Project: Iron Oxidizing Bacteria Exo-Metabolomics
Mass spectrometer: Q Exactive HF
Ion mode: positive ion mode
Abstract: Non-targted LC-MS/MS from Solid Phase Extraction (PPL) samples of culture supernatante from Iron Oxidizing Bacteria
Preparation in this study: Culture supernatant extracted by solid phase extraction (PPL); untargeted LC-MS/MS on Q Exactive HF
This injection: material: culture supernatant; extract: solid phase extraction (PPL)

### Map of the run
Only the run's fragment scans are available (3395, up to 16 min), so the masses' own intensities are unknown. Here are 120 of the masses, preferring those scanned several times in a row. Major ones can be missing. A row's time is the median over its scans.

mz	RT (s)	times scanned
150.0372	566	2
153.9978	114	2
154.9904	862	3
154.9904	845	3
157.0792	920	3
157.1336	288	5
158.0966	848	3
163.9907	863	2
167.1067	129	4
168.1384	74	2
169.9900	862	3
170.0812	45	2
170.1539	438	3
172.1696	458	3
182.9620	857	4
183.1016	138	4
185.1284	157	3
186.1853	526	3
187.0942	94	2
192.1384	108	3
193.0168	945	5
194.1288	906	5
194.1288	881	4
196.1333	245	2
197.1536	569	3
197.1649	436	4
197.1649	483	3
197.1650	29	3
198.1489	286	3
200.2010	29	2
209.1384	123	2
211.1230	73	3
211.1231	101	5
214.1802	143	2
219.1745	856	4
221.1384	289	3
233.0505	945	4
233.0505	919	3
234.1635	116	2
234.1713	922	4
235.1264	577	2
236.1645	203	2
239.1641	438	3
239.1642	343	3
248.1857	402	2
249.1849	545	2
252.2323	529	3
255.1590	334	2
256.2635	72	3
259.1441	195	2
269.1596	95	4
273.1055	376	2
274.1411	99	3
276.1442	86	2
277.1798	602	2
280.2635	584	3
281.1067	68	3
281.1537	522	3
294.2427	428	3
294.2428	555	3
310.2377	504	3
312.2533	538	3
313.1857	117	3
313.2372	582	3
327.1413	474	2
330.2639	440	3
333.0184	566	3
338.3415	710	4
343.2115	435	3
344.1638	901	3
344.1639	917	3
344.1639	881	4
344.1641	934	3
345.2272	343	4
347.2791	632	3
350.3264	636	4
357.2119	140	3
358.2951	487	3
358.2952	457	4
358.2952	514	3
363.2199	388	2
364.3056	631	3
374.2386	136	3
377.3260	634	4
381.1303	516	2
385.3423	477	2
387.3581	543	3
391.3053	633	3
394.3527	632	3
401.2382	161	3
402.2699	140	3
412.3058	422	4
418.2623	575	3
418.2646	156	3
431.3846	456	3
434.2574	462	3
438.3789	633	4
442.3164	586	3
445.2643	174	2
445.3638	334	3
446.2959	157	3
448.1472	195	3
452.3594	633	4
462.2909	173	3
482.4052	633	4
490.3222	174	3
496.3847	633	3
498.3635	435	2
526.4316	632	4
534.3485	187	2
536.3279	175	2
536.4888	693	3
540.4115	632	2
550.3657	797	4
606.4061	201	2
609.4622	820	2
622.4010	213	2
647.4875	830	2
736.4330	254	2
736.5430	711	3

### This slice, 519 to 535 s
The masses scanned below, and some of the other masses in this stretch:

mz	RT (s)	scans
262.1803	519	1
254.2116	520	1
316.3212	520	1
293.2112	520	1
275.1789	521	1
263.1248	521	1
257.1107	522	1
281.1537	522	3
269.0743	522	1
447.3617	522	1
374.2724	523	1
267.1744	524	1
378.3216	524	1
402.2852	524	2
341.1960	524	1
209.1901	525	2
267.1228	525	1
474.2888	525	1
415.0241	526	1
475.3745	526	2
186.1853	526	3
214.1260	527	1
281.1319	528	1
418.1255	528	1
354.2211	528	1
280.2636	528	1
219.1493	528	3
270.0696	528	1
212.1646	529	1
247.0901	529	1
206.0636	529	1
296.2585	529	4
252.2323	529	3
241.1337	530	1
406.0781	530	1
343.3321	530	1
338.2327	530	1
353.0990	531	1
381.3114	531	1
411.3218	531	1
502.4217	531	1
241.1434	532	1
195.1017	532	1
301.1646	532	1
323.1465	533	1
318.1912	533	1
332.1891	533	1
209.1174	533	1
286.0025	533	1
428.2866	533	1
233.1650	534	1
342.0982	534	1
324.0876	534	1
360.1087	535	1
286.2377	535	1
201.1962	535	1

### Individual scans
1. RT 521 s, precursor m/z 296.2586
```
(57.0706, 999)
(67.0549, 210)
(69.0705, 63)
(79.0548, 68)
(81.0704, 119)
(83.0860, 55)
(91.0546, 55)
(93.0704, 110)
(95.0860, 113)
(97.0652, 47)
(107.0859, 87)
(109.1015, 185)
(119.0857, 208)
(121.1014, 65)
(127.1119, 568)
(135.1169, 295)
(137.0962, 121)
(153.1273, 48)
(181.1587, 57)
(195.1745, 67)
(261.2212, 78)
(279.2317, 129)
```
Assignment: The ion is C18H34NO2+. Estimated probability 0.99.
Peak assignments: 57.0706 C4H9+; 67.0549 C5H7+; 69.0705 C5H9+; 79.0548 C6H7+; 81.0704 C6H9+; 83.0860 C6H11+; 91.0546 C7H7+; 93.0704 C7H9+; 95.0860 C7H11+; 97.0652 C6H9O+; 107.0859 C8H11+; 109.1015 C8H13+; 119.0857 C9H11+; 121.1014 C9H13+; 127.1119 C8H15O+; 135.1169 C10H15+; 137.0962 C9H13O+; 153.1273 C10H17O+; 181.1587 C12H21O+; 195.1745 C13H23O+; 261.2212 C18H29O+; 279.2317 C18H31O2+

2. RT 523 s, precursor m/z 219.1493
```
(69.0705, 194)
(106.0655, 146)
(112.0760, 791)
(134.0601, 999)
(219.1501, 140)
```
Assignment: Likely formula C13H18N2O ([M+H]+, ion C13H19N2O+). Estimated probability 0.96.
Structure candidates for C13H18N2O [M+H]+, most likely first: N-methyl-N-phenylpiperidine-1-carboxamide, CN(C(=O)N1CCCCC1)c1ccccc1: 0.16; other: 0.84
Peak assignments: 69.0705 C5H9+; 106.0655 C7H8N+; 112.0760 C6H10NO+; 134.0601 C8H8NO+; 219.1501 precursor

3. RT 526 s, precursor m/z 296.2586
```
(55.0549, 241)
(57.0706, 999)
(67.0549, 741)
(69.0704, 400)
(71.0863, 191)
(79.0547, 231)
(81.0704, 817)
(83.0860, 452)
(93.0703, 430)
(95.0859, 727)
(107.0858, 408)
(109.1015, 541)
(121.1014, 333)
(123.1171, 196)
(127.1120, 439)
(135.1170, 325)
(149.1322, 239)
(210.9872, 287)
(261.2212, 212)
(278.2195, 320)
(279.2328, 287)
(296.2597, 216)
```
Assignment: The ion is C18H34NO2+. Estimated probability 1.00.
Peak assignments: 55.0549 C4H7+; 57.0706 C4H9+; 67.0549 C5H7+; 69.0704 C5H9+; 71.0863 C5H11+; 79.0547 C6H7+; 81.0704 C6H9+; 83.0860 C6H11+; 93.0703 C7H9+; 95.0859 C7H11+; 107.0858 C8H11+; 109.1015 C8H13+; 121.1014 C9H13+; 123.1171 C9H15+; 127.1120 C8H15O+; 135.1170 C10H15+; 149.1322 C11H17+; 261.2212 C18H29O+; 279.2328 C18H31O2+; 296.2597 precursor

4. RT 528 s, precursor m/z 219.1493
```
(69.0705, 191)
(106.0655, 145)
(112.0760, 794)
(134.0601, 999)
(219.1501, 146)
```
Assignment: Likely formula C13H18N2O ([M+H]+, ion C13H19N2O+). Estimated probability 0.96.
Structure candidates for C13H18N2O [M+H]+, most likely first: N-methyl-N-phenylpiperidine-1-carboxamide, CN(C(=O)N1CCCCC1)c1ccccc1: 0.16; other: 0.84
Peak assignments: 69.0705 C5H9+; 106.0655 C7H8N+; 112.0760 C6H10NO+; 134.0601 C8H8NO+; 219.1501 precursor

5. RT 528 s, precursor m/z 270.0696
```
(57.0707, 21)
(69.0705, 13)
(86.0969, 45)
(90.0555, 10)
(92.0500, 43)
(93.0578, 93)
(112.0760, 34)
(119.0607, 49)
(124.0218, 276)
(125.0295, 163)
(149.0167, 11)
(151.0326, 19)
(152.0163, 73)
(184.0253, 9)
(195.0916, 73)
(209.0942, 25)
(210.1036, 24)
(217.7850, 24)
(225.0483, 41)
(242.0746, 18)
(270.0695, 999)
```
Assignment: Likely formula C14H11N3OS ([M+H]+, ion C14H12N3OS+). Estimated probability 0.86.
Structure candidates for C14H11N3OS [M+H]+, most likely first: 3-anilino-4-phenyl-1,2,4-thiadiazol-5-one, O=c1snc(Nc2ccccc2)n1-c1ccccc1: 0.16; other: 0.84
Peak assignments: 92.0500 C6H6N+; 93.0578 C6H7N+•; 119.0607 C7H7N2+; 124.0218 C6H6NS+; 125.0295 C6H7NS+•; 151.0326 C7H7N2S+; 152.0163 C7H6NOS+; 195.0916 C13H11N2+; 210.1036 C13H12N3+; 225.0483 C13H9N2S+; 242.0746 C13H12N3S+; 270.0695 precursor

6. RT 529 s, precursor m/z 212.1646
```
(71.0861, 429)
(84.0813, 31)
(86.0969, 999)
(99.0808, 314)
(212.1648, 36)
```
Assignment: The ion is C12H22NO2+. Estimated probability 1.00.
Peak assignments: 71.0861 C5H11+; 86.0969 C5H12N+; 99.0808 C6H11O+; 212.1648 precursor

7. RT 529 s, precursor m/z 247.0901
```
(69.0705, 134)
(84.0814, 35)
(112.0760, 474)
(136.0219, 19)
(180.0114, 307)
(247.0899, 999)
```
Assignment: [M+H]+ of C13H14N2OS; best candidate, uncertain: 1,3-benzothiazol-2-yl(piperidin-1-yl)methanone, O=C(c1nc2ccccc2s1)N1CCCCC1. Estimated probability 0.66. Class: Benzothiazoles.
Structure candidates for C13H14N2OS [M+H]+, most likely first: 1,3-benzothiazol-2-yl(piperidin-1-yl)methanone, O=C(c1nc2ccccc2s1)N1CCCCC1: 0.66; other: 0.34
Peak assignments: 69.0705 C5H9+; 84.0814 C5H10N+; 112.0760 C6H10NO+; 136.0219 C7H6NS+; 247.0899 precursor

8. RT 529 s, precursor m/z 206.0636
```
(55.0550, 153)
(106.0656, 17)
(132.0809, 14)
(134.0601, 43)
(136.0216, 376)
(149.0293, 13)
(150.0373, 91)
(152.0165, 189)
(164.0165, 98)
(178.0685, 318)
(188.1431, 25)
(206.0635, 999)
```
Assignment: Tentative composition C11H12NOS+. Estimated probability 0.82.
Structure candidates for C11H13NO2S [M+H-H2O]+, most likely first: CC(C)(O)Cn1c(=O)sc2ccccc21 (in silico): 0.12; other: 0.88
Peak assignments: 55.0550 C4H7+; 106.0656 C7H8N+; 134.0601 C8H8NO+; 136.0216 C7H6NS+; 150.0373 C8H8NS+; 152.0165 C7H6NOS+; 164.0165 C8H6NOS+; 178.0685 C10H12NS+; 206.0635 precursor

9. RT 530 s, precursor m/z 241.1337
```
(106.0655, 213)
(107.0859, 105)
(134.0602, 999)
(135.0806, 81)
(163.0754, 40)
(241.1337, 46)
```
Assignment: Likely formula C15H16N2O ([M+H]+, ion C15H17N2O+). Estimated probability 0.89.
Structure candidates for C15H16N2O [M+H]+, most likely first: 1,3-Dimethyl-1,3-diphenylurea, CN(C(=O)N(C)c1ccccc1)c1ccccc1: 0.40; other: 0.60
Peak assignments: 106.0655 C7H8N+; 107.0859 C8H11+; 134.0602 C8H8NO+; 135.0806 C9H11O+; 241.1337 precursor

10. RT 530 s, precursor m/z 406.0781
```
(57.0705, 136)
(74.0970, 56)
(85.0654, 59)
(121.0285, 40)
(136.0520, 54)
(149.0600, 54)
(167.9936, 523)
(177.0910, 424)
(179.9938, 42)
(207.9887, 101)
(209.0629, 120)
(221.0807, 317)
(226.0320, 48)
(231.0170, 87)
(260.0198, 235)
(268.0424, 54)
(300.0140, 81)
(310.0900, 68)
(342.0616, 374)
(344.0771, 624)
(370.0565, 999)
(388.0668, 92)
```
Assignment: Likely formula C19H19NO5S2 ([M+H]+, ion C19H20NO5S2+).

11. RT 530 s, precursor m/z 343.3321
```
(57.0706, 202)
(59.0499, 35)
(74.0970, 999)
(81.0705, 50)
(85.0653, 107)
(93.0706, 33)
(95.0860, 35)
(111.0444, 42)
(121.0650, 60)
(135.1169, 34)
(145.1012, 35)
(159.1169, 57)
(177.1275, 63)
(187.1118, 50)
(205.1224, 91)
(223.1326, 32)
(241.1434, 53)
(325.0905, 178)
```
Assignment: Small ions: 121.0650 C8H9O+, 85.0653 C5H9O+, 81.0705 C6H9+, 74.0970 C4H12N+. Candidate ion formulas, none certain: C20H43N2O2+ 0.42.

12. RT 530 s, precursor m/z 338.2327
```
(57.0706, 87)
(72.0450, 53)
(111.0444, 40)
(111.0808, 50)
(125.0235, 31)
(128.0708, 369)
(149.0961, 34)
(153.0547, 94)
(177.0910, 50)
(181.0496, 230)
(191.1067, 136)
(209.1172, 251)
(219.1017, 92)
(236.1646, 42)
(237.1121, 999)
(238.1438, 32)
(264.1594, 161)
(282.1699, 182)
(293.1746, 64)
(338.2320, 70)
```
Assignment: Likely formula C19H31NO4 ([M+H]+, ion C19H32NO4+). Estimated probability 0.80.
Peak assignments: 57.0706 C4H9+; 72.0450 C3H6NO+; 111.0808 C7H11O+; 128.0708 C6H10NO2+; 153.0547 C8H9O3+; 177.0910 C11H13O2+; 181.0496 C9H9O4+; 191.1067 C12H15O2+; 209.1172 C12H17O3+; 236.1646 C14H22NO2+; 237.1121 C13H17O4+; 264.1594 C15H22NO3+; 282.1699 C15H24NO4+; 338.2320 precursor

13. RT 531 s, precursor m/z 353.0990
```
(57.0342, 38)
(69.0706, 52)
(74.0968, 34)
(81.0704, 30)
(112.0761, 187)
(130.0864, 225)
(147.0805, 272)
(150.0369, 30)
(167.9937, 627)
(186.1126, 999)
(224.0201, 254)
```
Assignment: Small ions: 147.0805 C10H11O+, 130.0864 C6H12NO2+, 112.0761 C6H10NO+. Candidate ion formulas, none certain: C16H21N2O3S2+ 0.50.

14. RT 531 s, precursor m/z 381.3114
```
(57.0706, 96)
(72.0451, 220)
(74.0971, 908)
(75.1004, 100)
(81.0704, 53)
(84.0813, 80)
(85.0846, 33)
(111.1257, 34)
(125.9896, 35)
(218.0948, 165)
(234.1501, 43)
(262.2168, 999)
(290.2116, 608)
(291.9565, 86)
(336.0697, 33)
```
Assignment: The ion is C22H41N2O3+. Estimated probability 0.95.
Peak assignments: 57.0706 C4H9+; 72.0451 C3H6NO+; 74.0971 C4H12N+; 81.0704 C6H9+; 84.0813 C5H10N+; 262.2168 C17H28NO+

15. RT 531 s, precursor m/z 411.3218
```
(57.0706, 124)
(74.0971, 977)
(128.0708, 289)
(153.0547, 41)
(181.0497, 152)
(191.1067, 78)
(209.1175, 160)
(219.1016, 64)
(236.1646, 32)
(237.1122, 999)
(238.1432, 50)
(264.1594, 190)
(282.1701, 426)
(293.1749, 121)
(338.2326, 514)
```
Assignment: Candidate ion formulas, none certain: C23H43N2O4+ 0.53. If right, neutral C23H42N2O4, [M+H]+. Under C23H43N2O4+: assigned ions: 338.2326 C19H32NO4+, 282.1701 C15H24NO4+, 219.1016 C13H15O3+, 209.1175 C12H17O3+, 191.1067 C12H15O2+, 181.0497 C9H9O4+, 153.0547 C8H9O3+, 128.0708 C6H10NO2+, 74.0971 C4H12N+, 57.0706 C4H9+.

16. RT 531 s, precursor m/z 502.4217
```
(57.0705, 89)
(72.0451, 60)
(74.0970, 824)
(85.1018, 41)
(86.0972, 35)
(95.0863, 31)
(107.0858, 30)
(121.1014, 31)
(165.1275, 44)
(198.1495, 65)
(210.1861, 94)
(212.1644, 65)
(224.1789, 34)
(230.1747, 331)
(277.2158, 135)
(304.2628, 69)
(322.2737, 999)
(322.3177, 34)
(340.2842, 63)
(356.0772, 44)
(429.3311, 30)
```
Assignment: Small ions: 74.0970 C4H12N+, 57.0705 C4H9+.

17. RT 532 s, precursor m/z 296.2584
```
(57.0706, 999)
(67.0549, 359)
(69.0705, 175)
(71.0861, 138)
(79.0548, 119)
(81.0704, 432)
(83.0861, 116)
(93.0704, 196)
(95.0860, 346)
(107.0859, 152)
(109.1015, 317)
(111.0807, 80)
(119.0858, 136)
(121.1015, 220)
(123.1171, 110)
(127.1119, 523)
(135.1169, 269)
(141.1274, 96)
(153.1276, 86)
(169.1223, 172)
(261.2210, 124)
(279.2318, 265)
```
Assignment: The ion is C18H34NO2+. Estimated probability 0.99.
Peak assignments: 57.0706 C4H9+; 67.0549 C5H7+; 69.0705 C5H9+; 71.0861 C5H11+; 79.0548 C6H7+; 81.0704 C6H9+; 83.0861 C6H11+; 93.0704 C7H9+; 95.0860 C7H11+; 107.0859 C8H11+; 109.1015 C8H13+; 111.0807 C7H11O+; 119.0858 C9H11+; 121.1015 C9H13+; 123.1171 C9H15+; 127.1119 C8H15O+; 135.1169 C10H15+; 141.1274 C9H17O+; 153.1276 C10H17O+; 169.1223 C10H17O2+; 279.2318 C18H31O2+

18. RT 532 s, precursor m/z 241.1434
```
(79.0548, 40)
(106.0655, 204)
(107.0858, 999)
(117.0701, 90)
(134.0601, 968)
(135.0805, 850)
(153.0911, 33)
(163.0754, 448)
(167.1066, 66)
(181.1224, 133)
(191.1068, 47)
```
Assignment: Likely formula C13H20O4 ([M+H]+, ion C13H21O4+). Estimated probability 0.96.
Peak assignments: 79.0548 C6H7+; 107.0858 C8H11+; 117.0701 C9H9+; 135.0805 C9H11O+; 163.0754 C10H11O2+; 167.1066 C10H15O2+; 181.1224 C11H17O2+; 191.1068 C12H15O2+

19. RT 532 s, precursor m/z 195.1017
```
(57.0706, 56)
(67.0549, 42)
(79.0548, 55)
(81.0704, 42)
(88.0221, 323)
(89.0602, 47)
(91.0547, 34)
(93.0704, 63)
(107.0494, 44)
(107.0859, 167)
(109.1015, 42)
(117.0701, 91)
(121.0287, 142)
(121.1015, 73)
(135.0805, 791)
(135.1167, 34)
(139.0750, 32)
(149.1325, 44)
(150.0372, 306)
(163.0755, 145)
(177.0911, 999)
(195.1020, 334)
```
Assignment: Likely formula C11H14O3 ([M+H]+, ion C11H15O3+). Estimated probability 0.86.
Peak assignments: 57.0706 C4H9+; 67.0549 C5H7+; 79.0548 C6H7+; 81.0704 C6H9+; 93.0704 C7H9+; 107.0494 C7H7O+; 107.0859 C8H11+; 109.1015 C8H13+; 117.0701 C9H9+; 121.0287 C7H5O2+; 121.1015 C9H13+; 135.0805 C9H11O+; 163.0755 C10H11O2+; 177.0911 C11H13O2+; 195.1020 precursor

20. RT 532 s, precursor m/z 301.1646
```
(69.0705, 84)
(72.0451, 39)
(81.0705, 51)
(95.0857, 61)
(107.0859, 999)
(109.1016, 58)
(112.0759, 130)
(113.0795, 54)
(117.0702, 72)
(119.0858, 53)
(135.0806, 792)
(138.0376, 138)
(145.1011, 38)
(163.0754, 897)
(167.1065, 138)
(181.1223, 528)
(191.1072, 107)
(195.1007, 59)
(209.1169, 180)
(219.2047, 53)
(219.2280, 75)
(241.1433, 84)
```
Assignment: Likely formula C15H24O6 ([M+H]+, ion C15H25O6+). Estimated probability 0.92.
Peak assignments: 69.0705 C5H9+; 81.0705 C6H9+; 95.0857 C7H11+; 107.0859 C8H11+; 109.1016 C8H13+; 117.0702 C9H9+; 119.0858 C9H11+; 135.0806 C9H11O+; 163.0754 C10H11O2+; 167.1065 C10H15O2+; 181.1223 C11H17O2+; 191.1072 C12H15O2+; 209.1169 C12H17O3+; 241.1433 C13H21O4+

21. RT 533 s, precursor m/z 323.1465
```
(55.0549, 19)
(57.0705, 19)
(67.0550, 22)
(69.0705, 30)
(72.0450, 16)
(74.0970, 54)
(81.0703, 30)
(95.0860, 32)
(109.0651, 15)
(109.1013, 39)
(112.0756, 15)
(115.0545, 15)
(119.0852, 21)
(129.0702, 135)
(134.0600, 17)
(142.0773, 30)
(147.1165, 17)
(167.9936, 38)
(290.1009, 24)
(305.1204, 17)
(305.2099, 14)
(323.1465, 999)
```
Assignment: Elutes with scan 20, and the two masses fit one molecule, C15H24O6, as [M+H]+ there and [M+Na]+ here. So this ion is probably C15H24NaO6+.
Peak assignments: 55.0549 C4H7+; 57.0705 C4H9+; 67.0550 C5H7+; 69.0705 C5H9+; 81.0703 C6H9+; 95.0860 C7H11+; 109.0651 C7H9O+; 109.1013 C8H13+; 115.0545 C9H7+; 119.0852 C9H11+; 129.0702 C10H9+; 142.0773 C11H10+•; 147.1165 C11H15+; 323.1465 precursor

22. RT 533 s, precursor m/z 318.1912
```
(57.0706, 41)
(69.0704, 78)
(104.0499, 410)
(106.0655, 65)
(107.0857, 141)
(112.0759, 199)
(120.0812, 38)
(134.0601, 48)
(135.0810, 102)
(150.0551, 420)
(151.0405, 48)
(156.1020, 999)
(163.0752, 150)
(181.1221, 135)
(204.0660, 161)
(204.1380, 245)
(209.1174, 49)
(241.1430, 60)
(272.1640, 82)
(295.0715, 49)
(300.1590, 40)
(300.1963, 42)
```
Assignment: Comes out with scan 20, and the two masses fit one molecule, C15H24O6, as [M+H]+ there and [M+NH4]+ here. The ion is then C15H28NO6+.
Peak assignments: 57.0706 C4H9+; 69.0704 C5H9+; 107.0857 C8H11+; 135.0810 C9H11O+; 150.0551 C8H8NO2+; 156.1020 C8H14NO2+; 163.0752 C10H11O2+; 181.1221 C11H17O2+; 204.1380 C13H18NO+; 209.1174 C12H17O3+

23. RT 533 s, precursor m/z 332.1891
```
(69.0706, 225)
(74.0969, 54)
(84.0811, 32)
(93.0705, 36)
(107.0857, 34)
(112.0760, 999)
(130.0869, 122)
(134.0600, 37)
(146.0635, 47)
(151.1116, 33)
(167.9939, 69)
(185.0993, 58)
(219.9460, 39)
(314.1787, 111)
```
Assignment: Tentative composition C16H30NO4S+. Estimated probability 0.56.
Peak assignments: 69.0706 C5H9+; 74.0969 C4H12N+; 112.0760 C6H10NO+; 130.0869 C6H12NO2+; 146.0635 C6H12NOS+; 185.0993 C10H17OS+; 314.1787 C16H28NO3S+

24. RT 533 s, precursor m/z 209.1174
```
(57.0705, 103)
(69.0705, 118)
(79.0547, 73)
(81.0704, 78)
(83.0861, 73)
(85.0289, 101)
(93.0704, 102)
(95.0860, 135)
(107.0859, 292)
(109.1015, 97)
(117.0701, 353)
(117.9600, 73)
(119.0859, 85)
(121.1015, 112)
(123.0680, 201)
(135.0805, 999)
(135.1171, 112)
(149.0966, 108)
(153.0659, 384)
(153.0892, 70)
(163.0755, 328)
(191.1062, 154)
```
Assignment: The ion is C12H17O3+. Estimated probability 0.99.
Peak assignments: 57.0705 C4H9+; 69.0705 C5H9+; 79.0547 C6H7+; 81.0704 C6H9+; 83.0861 C6H11+; 85.0289 C4H5O2+; 93.0704 C7H9+; 95.0860 C7H11+; 107.0859 C8H11+; 109.1015 C8H13+; 117.0701 C9H9+; 119.0859 C9H11+; 121.1015 C9H13+; 135.0805 C9H11O+; 135.1171 C10H15+; 149.0966 C10H13O+; 163.0755 C10H11O2+

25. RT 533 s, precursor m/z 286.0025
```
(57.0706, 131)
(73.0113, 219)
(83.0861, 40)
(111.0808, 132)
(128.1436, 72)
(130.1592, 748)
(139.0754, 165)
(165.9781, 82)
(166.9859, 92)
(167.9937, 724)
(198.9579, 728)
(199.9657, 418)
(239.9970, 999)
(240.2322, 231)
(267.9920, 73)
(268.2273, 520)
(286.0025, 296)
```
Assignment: Likely formula C11H11NO2S3 ([M+H]+, ion C11H12NO2S3+). Estimated probability 0.95. Class: Benzothiazoles.
Peak assignments: 73.0113 C3H5S+; 165.9781 C7H4NS2+; 167.9937 C7H6NS2+; 198.9579 C7H5NS3+•; 199.9657 C7H6NS3+; 239.9970 C10H10NS3+; 267.9920 C11H10NOS3+; 286.0025 precursor

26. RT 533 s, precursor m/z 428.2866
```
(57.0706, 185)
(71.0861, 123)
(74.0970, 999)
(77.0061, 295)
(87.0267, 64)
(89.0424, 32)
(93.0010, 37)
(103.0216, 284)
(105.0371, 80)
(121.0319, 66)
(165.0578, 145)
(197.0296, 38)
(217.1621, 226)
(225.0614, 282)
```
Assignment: Small ions: 74.0970 C4H12N+, 71.0861 C5H11+.

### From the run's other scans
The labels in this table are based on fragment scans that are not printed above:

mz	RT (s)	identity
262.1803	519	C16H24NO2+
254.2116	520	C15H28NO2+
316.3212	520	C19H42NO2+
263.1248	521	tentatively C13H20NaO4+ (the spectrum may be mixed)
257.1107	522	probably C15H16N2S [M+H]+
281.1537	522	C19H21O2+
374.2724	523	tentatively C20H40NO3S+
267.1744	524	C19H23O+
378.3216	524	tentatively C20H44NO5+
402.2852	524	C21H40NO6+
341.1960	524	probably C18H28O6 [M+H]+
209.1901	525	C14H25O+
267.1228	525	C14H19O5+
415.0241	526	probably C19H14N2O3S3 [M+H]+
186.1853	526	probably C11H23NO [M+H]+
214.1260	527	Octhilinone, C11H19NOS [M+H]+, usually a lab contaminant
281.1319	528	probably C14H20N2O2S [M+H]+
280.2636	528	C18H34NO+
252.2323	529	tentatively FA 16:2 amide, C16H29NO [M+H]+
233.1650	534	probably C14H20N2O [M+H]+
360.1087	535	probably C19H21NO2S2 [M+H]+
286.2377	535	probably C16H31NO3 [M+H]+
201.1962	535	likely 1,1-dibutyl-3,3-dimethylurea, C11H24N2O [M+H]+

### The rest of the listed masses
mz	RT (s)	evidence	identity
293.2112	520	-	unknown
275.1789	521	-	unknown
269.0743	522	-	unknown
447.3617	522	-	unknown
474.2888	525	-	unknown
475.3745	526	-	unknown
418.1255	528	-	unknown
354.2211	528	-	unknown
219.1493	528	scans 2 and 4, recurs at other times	probably C13H18N2O [M+H]+ (perhaps background, or a peak's tail)
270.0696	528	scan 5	probably C14H11N3OS [M+H]+
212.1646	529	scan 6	C12H22NO2+
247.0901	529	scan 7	tentatively 1,3-benzothiazol-2-yl(piperidin-1-yl)methanone, C13H14N2OS [M+H]+
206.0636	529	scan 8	tentatively C11H12NOS+
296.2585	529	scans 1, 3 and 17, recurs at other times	C18H34NO2+ (perhaps background, or a peak's tail)
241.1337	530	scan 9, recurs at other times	probably C15H16N2O [M+H]+ (perhaps background, or a peak's tail)
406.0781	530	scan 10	probably C19H19NO5S2 [M+H]+
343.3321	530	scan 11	unknown
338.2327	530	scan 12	probably C19H31NO4 [M+H]+
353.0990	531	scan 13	unknown
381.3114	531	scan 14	C22H41N2O3+
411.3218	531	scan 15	unknown
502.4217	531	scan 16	unknown
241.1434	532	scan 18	probably C13H20O4 [M+H]+
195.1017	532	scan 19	probably C11H14O3 [M+H]+
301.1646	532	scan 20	probably C15H24O6 [M+H]+
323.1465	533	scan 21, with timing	probably [M+Na]+ of the molecule that gives 301.1646 (C15H24O6)
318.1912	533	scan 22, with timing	probably [M+NH4]+ of the molecule that gives 301.1646 (C15H24O6)
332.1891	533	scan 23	tentatively C16H30NO4S+
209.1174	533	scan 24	C12H17O3+
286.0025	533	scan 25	probably C11H11NO2S3 [M+H]+
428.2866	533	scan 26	unknown
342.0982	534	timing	probably [M+H-H2O]+ of the molecule that gives 360.1087 (C19H21NO2S2)
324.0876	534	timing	probably [M+H-2H2O]+ of the molecule that gives 360.1087 (C19H21NO2S2)

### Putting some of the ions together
- At 532 s, 3 masses probably come from one molecule, C15H24O6: 301.1646 [M+H]+, 323.1465 [M+Na]+ and 318.1912 [M+NH4]+.
- At 535 s, 3 masses probably come from one molecule, C19H21NO2S2: 360.1087 [M+H]+, 342.0982 [M+H-H2O]+ and 324.0876 [M+H-2H2O]+.